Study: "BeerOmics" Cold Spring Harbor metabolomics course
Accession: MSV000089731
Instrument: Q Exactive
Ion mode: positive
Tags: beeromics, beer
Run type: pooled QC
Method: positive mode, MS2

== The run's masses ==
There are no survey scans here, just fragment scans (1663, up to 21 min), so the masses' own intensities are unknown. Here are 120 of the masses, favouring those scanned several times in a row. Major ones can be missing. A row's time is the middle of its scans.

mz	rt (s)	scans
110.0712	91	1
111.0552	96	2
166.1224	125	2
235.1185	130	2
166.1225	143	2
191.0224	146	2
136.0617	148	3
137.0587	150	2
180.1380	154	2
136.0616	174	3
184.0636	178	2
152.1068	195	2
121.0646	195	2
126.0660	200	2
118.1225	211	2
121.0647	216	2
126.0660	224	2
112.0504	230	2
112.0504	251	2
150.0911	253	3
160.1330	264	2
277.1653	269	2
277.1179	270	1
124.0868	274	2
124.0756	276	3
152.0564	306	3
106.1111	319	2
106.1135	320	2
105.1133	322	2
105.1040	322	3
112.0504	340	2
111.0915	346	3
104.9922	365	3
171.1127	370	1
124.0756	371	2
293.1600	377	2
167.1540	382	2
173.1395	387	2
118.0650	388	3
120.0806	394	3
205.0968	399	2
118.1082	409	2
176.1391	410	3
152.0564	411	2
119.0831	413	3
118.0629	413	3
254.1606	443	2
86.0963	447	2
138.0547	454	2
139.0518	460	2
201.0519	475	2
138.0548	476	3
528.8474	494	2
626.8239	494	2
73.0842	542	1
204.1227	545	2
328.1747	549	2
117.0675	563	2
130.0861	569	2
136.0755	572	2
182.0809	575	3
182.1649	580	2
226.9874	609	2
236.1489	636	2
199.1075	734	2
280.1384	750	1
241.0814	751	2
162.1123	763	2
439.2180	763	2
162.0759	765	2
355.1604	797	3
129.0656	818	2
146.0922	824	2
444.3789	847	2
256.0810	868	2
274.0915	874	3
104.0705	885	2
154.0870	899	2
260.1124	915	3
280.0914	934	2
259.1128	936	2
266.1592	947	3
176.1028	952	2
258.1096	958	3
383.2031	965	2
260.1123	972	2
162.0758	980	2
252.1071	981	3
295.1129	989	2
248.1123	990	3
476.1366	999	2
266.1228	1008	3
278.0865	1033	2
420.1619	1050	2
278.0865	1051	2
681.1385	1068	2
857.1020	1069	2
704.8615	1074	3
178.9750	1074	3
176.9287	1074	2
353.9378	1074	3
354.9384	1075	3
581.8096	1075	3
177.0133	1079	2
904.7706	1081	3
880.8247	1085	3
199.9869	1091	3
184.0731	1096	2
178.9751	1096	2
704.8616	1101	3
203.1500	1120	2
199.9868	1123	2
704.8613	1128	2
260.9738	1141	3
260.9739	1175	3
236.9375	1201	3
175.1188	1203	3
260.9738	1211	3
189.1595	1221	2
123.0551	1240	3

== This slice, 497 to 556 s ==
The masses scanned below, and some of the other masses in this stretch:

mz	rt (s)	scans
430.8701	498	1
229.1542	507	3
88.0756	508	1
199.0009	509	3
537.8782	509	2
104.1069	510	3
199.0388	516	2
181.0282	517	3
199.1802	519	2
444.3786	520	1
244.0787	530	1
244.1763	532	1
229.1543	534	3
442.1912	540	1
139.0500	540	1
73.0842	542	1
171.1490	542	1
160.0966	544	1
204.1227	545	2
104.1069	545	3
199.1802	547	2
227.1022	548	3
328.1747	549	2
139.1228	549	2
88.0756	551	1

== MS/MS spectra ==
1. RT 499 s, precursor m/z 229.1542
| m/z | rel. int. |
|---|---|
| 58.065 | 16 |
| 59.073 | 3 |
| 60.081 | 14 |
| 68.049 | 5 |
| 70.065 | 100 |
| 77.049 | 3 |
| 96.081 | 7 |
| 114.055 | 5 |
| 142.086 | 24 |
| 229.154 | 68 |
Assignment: Composition C11H21N2O3+; not identified further. Likely class: Carboxylic acids and derivatives.
Assigned peaks: 229.154 = C11H21N2O3+ (precursor); 142.086 = C7H12NO2+ loss of C4H9NO; 114.055 = C5H8NO2+; 96.081 = C6H10N+; 70.065 = C4H8N+; 68.049 = C4H6N+; 60.081 = C3H10N+; 58.065 = C3H8N+

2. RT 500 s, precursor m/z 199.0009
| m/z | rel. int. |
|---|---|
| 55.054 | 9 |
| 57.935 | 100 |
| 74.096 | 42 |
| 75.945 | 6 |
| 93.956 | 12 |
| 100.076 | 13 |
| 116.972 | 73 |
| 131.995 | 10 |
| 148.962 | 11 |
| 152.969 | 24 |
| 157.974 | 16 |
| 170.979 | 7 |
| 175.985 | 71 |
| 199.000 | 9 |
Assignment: Reads as inorganic or metal-containing ion.

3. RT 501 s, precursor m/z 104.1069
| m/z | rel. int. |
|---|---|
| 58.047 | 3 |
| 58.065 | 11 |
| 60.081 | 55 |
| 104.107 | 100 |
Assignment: Composition C5H14NO+; not identified further. Likely class: Organonitrogen compounds.
Assigned peaks: 104.107 = C5H14NO+ (precursor); 60.081 = C3H10N+ loss of C2H4O; 58.065 = C3H8N+ loss of C2H6O

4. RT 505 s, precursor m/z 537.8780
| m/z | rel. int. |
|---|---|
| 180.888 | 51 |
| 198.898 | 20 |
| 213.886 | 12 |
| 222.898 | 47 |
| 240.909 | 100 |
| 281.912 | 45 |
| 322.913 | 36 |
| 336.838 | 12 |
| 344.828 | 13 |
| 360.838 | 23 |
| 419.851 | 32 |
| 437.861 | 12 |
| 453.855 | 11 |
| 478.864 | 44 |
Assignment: Reads as inorganic or metal-containing ion.

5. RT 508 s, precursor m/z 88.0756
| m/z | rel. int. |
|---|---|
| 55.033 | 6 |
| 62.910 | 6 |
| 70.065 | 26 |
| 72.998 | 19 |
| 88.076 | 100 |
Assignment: C4H10NO+; most likely C4H9NO as [M+H]+. No structure assigned.

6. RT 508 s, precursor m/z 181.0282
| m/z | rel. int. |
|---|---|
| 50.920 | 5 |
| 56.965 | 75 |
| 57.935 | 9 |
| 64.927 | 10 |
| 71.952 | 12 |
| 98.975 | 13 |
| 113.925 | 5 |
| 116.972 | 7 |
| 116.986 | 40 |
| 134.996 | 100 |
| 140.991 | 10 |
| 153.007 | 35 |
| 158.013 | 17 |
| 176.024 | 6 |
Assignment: Likely calcium adduct ion: CaC6H9N2O2+.

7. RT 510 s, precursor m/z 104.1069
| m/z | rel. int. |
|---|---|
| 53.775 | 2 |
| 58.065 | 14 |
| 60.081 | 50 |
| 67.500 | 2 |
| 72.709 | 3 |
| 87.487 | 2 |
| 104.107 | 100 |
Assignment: [M]+ of C5H14NO; a weak lead is Choline, C[N+](C)(C)CCO or something close to it. Likely class: Organonitrogen compounds.
Assigned peaks: 104.107 = C5H14NO+ (precursor); 60.081 = C3H10N+ loss of C2H4O; 58.065 = C3H8N+ loss of C2H6O
Possible structures for C5H14NO [M]+ (probability): Choline, C[N+](C)(C)CCO 0.47; other 0.53

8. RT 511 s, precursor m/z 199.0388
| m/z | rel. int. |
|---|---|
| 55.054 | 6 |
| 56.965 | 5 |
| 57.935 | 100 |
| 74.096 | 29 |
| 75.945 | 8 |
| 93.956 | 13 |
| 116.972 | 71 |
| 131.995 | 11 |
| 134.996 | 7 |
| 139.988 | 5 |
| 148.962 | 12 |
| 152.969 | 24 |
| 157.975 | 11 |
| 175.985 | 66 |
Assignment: Reads as inorganic or metal-containing ion.

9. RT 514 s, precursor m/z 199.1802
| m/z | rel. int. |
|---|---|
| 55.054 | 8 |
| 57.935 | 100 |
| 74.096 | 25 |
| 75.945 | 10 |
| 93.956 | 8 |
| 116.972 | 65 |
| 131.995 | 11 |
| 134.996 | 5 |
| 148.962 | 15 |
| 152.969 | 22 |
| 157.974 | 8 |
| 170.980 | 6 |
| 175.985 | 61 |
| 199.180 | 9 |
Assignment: Best ion formula, uncertain: C11H23N2O+. The call may need more than this one scan. Much of the strong signal is not assigned to this ion.

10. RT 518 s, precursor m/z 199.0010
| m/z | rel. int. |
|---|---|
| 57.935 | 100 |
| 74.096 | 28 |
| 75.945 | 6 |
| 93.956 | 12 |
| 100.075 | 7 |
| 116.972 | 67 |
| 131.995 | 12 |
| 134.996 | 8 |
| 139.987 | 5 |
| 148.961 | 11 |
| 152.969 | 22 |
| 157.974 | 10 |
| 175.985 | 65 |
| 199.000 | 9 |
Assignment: Reads as inorganic or metal-containing ion.

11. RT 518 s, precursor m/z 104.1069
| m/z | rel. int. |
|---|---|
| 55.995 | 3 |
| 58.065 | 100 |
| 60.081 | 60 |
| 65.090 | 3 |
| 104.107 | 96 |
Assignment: Composition C5H14NO+; not identified further. Likely class: Organonitrogen compounds.
Assigned peaks: 104.107 = C5H14NO+ (precursor); 60.081 = C3H10N+ loss of C2H4O; 58.065 = C3H8N+ loss of C2H6O

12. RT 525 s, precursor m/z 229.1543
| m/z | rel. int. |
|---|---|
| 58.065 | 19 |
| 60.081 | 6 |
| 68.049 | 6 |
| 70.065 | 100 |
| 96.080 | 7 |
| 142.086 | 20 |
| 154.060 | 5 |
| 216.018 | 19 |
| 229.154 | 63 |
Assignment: Composition C11H21N2O3+; not identified further. Likely class: Carboxylic acids and derivatives.
Assigned peaks: 229.154 = C11H21N2O3+ (precursor); 142.086 = C7H12NO2+ loss of C4H9NO; 96.080 = C6H10N+; 70.065 = C4H8N+; 68.049 = C4H6N+; 60.081 = C3H10N+; 58.065 = C3H8N+

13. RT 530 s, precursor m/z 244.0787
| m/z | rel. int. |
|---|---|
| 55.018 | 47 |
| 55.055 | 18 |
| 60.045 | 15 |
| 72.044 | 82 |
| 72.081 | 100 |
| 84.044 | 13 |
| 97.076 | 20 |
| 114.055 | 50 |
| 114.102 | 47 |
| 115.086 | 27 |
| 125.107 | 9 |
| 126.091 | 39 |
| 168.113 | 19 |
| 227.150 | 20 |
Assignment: Fragments with one fitting formula: 114.055 C5H8NO2+, 97.076 C5H9N2+, 84.044 C4H6NO+, 72.081 C4H10N+, 72.044 C3H6NO+, 60.045 C2H6NO+, 55.055 C4H7+, 55.018 C3H3O+. Tentative formulas, best first: C8H15NNaO6+ 0.08. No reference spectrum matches.

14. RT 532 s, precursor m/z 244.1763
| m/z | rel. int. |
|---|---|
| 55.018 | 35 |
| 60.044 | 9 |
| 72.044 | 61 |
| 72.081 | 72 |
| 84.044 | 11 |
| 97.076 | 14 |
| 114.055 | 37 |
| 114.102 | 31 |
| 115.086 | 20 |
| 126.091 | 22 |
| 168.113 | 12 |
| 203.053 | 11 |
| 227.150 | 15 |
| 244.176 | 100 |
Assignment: Best ion formula, uncertain: C10H22N5O2+.
Assigned peaks: 244.176 = C10H22N5O2+ (precursor); 227.150 = C10H19N4O2+ loss of NH3; 168.113 = C8H14N3O+ loss of C2H8N2O; 126.091 = C7H12NO+; 115.086 = C5H11N2O+; 114.102 = C5H12N3+; 114.055 = C5H8NO2+; 97.076 = C5H9N2+; 84.044 = C4H6NO+; 72.081 = C4H10N+; 72.044 = C3H6NO+; 60.044 = C2H6NO+; 55.018 = C3H3O+

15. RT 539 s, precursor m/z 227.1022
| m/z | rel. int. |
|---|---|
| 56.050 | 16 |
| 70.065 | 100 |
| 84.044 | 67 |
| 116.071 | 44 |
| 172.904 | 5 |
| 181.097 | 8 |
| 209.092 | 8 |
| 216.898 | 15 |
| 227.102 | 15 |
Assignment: Putatively PyroGlu-Pro (C10H14N2O4, [M+H]+): O=C1CCC(C(=O)N2CCCC2C(=O)O)N1 No standard was run, so an isomer is possible. Class: Carboxylic acids and derivatives.
Assigned peaks: 227.102 = C10H15N2O4+ (precursor); 209.092 = C10H13N2O3+ loss of H2O; 181.097 = C9H13N2O2+ loss of CH2O2; 116.071 = C5H10NO2+; 84.044 = C4H6NO+ from *C1CCC(=O)N1; 70.065 = C4H8N+ pyrrolinium (proline/pyrrolidine immonium); 56.050 = C3H6N+

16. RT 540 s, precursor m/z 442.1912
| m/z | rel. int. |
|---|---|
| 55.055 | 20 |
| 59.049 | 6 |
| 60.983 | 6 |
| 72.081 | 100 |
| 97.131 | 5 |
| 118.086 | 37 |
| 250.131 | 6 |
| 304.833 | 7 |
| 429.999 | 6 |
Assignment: Composition C17H32NO12+; not identified further.
Assigned peaks: 118.086 = C5H12NO2+; 72.081 = C4H10N+; 59.049 = C3H7O+; 55.055 = C4H7+

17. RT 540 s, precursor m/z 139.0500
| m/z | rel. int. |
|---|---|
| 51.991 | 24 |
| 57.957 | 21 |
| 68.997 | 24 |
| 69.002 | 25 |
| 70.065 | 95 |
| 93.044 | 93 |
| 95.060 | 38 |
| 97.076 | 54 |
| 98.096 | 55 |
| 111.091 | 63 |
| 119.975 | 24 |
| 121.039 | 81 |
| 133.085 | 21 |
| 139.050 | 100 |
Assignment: C6H7N2O2+; most likely C6H6N2O2 as [M+H]+. No structure assigned.

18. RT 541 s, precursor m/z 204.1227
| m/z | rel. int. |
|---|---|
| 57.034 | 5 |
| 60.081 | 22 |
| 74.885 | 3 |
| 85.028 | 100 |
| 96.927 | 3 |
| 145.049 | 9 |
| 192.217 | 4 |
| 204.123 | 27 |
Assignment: Composition C9H18NO4+; not identified further. Likely class: Carboxylic acids and derivatives.
Assigned peaks: 204.123 = C9H18NO4+ (precursor); 145.049 = C6H9O4+ loss of C3H9N; 85.028 = C4H5O2+; 60.081 = C3H10N+; 57.034 = C3H5O+

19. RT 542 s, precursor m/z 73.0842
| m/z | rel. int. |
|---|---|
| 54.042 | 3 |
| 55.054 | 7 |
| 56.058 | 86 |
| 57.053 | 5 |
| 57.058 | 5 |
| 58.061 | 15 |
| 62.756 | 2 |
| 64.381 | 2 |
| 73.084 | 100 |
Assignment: Composition C4H10N+; not identified further. What was isolated is the M+1 isotope of that ion.

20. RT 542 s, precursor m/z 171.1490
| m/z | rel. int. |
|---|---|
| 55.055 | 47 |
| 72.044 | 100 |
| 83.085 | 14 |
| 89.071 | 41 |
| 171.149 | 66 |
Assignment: C9H19N2O+; most likely C9H18N2O as [M+H]+. No structure assigned.
Assigned peaks: 171.149 = C9H19N2O+ (precursor); 89.071 = C3H9N2O+ loss of C6H10; 83.085 = C6H11+ loss of C3H8N2O; 72.044 = C3H6NO+ loss of C6H13N; 55.055 = C4H7+
Possible structures for C9H18N2O [M+H]+ (probability): 3-Cyclohexyl-1,1-dimethylurea, CN(C)C(=O)NC1CCCCC1 0.26; other 0.74

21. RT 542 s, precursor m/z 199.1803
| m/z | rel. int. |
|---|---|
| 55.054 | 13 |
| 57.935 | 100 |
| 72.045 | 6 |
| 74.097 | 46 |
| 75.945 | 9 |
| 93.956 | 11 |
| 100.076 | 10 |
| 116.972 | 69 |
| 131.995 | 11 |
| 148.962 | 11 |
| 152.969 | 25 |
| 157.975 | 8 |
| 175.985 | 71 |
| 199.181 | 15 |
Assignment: Best ion formula, uncertain: C11H23N2O+. The call may need more than this one scan. Much of the strong signal is not assigned to this ion.

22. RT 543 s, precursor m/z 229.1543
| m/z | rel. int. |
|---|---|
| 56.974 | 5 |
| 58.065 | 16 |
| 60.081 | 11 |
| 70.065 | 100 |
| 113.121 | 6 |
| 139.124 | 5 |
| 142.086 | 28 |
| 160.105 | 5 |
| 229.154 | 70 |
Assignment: Composition C11H21N2O3+; not identified further. Likely class: Carboxylic acids and derivatives.
Assigned peaks: 229.154 = C11H21N2O3+ (precursor); 142.086 = C7H12NO2+ loss of C4H9NO; 70.065 = C4H8N+; 60.081 = C3H10N+; 58.065 = C3H8N+

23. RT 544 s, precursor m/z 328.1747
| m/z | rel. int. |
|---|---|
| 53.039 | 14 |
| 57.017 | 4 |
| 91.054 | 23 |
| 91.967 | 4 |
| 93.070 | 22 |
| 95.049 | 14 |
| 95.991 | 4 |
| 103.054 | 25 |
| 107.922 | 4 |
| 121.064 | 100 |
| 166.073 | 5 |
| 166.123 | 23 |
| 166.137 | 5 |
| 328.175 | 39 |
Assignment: [M+H]+ of C16H25NO6; a weak lead is CN(C)CCc1ccc(OC2OC(CO)C(O)C(O)C2O)cc1 or something close to it. Likely class: Organooxygen compounds.
Assigned peaks: 328.175 = C16H26NO6+ (precursor); 166.123 = C10H16NO+; 121.064 = C8H9O+; 103.054 = C8H7+; 95.049 = C6H7O+; 93.070 = C7H9+; 91.054 = C7H7+; 53.039 = C4H5+

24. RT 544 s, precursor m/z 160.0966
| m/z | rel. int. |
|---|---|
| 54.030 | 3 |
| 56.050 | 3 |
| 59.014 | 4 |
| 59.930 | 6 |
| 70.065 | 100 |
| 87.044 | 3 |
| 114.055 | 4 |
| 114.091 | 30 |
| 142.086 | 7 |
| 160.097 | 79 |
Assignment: C7H14NO3+; most likely C7H13NO3 as [M+H]+. No structure assigned.
Assigned peaks: 160.097 = C7H14NO3+ (precursor); 142.086 = C7H12NO2+ loss of H2O; 114.091 = C6H12NO+ loss of CH2O2; 70.065 = C4H8N+ loss of C3H6O3
Possible structures for C7H13NO3 [M+H]+ (probability): Medicanine, O=C(O)C1CCN1CCCO 0.10; other 0.90

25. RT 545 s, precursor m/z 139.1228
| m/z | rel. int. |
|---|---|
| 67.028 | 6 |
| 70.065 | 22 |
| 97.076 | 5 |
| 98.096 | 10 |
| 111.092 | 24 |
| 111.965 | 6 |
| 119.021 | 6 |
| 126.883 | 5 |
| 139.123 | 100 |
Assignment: Composition C8H15N2+; not identified further.
Assigned peaks: 139.123 = C8H15N2+ (precursor); 111.092 = C6H11N2+ loss of C2H4; 98.096 = C6H12N+ loss of C2H3N; 97.076 = C5H9N2+ loss of C3H6; 70.065 = C4H8N+ loss of C4H7N

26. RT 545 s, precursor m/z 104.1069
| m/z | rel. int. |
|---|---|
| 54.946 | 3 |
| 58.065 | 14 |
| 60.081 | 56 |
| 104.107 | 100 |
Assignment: Composition C5H14NO+; not identified further. Likely class: Organonitrogen compounds.
Assigned peaks: 104.107 = C5H14NO+ (precursor); 60.081 = C3H10N+ loss of C2H4O; 58.065 = C3H8N+ loss of C2H6O

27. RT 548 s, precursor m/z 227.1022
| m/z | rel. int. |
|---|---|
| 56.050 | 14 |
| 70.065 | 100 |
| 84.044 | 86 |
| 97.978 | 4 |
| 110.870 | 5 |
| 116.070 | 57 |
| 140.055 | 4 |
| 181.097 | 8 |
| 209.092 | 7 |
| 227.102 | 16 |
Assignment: Putatively PyroGlu-Pro (C10H14N2O4, [M+H]+): O=C1CCC(C(=O)N2CCCC2C(=O)O)N1. (Organic acids and derivatives > Carboxylic acids and derivatives).
Assigned peaks: 227.102 = C10H15N2O4+ (precursor); 209.092 = C10H13N2O3+ loss of H2O; 181.097 = C9H13N2O2+ loss of CH2O2; 116.070 = C5H10NO2+; 84.044 = C4H6NO+ from *C1CCC(=O)N1; 70.065 = C4H8N+ pyrrolinium (proline/pyrrolidine immonium); 56.050 = C3H6N+

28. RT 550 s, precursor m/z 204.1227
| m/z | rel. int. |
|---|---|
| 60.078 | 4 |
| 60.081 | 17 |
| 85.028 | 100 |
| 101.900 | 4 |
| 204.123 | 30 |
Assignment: Composition C9H18NO4+; not identified further.
Assigned peaks: 204.123 = C9H18NO4+ (precursor); 85.028 = C4H5O2+; 60.081 = C3H10N+

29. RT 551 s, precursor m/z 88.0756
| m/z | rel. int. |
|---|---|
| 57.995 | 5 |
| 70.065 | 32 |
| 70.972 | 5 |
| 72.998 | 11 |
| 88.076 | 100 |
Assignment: C4H10NO+; most likely C4H9NO as [M+H]+. No structure assigned.
Assigned peaks: 88.076 = C4H10NO+ (precursor); 70.065 = C4H8N+ loss of H2O
Possible structures for C4H9NO [M+H]+ (probability): 2-(1-Aziridinyl)ethanol, OCCN1CC1 0.26; (1-methylaziridin-2-yl)methanol, CN1CC1CO 0.06; 2-aminobut-3-en-2-ol, C=CC(C)(N)O 0.05; other 0.63

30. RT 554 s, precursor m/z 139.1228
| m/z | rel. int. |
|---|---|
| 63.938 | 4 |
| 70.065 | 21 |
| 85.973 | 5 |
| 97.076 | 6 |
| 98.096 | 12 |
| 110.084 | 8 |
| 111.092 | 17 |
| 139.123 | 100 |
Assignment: Composition C8H15N2+; not identified further.
Assigned peaks: 139.123 = C8H15N2+ (precursor); 111.092 = C6H11N2+ loss of C2H4; 98.096 = C6H12N+ loss of C2H3N; 97.076 = C5H9N2+ loss of C3H6; 70.065 = C4H8N+ loss of C4H7N

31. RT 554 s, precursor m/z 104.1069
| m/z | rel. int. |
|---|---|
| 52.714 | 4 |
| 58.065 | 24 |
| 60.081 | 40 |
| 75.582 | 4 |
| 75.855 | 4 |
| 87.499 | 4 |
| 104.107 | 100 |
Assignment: [M]+ of C5H14NO; a weak lead is Choline, C[N+](C)(C)CCO or something close to it. Likely class: Organonitrogen compounds.
Assigned peaks: 104.107 = C5H14NO+ (precursor); 60.081 = C3H10N+ loss of C2H4O; 58.065 = C3H8N+ loss of C2H6O
Possible structures for C5H14NO [M]+ (probability): Choline, C[N+](C)(C)CCO 0.47; other 0.53

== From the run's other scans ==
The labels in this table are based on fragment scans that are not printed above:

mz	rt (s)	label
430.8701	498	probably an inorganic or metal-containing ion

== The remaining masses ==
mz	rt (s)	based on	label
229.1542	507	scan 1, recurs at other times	C11H21N2O3+ (perhaps background, or a peak's tail)
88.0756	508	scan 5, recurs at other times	probably C4H9NO [M+H]+ (perhaps background, or a peak's tail)
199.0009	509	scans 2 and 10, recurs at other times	probably an inorganic or metal-containing ion (perhaps background, or a peak's tail)
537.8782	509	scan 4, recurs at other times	probably an inorganic or metal-containing ion (perhaps background, or a peak's tail)
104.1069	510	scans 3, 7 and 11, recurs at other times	tentatively Choline or an isomer, C5H14NO [M]+ (perhaps background, or a peak's tail)
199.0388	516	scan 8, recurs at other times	probably an inorganic or metal-containing ion (perhaps background, or a peak's tail)
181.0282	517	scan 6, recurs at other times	probably a calcium adduct ion (perhaps background, or a peak's tail)
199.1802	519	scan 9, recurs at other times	tentatively C11H23N2O+ (the spectrum may be mixed) (perhaps background, or a peak's tail)
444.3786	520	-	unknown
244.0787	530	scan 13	unknown
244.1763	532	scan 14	tentatively C10H22N5O2+
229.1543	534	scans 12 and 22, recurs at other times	C11H21N2O3+ (perhaps background, or a peak's tail)
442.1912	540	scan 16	C17H32NO12+
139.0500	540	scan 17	probably C6H6N2O2 [M+H]+
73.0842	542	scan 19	perhaps an isotope peak of C4H10N+
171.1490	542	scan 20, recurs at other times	probably C9H18N2O [M+H]+ (perhaps background, or a peak's tail)
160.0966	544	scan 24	probably C7H13NO3 [M+H]+
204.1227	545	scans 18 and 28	C9H18NO4+
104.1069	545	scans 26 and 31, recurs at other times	tentatively Choline or an isomer, C5H14NO [M]+ (perhaps background, or a peak's tail)
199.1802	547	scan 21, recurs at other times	tentatively C11H23N2O+ (the spectrum may be mixed) (perhaps background, or a peak's tail)
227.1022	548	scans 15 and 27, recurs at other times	putatively PyroGlu-Pro, C10H14N2O4 [M+H]+ (perhaps background, or a peak's tail)
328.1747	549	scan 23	tentatively CN(C)CCc1ccc(OC2OC(CO)C(O)C(O)C2O)cc1 or an isomer, C16H25NO6 [M+H]+
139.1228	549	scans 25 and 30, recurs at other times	C8H15N2+ (perhaps background, or a peak's tail)
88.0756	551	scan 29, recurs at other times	probably C4H9NO [M+H]+ (perhaps background, or a peak's tail)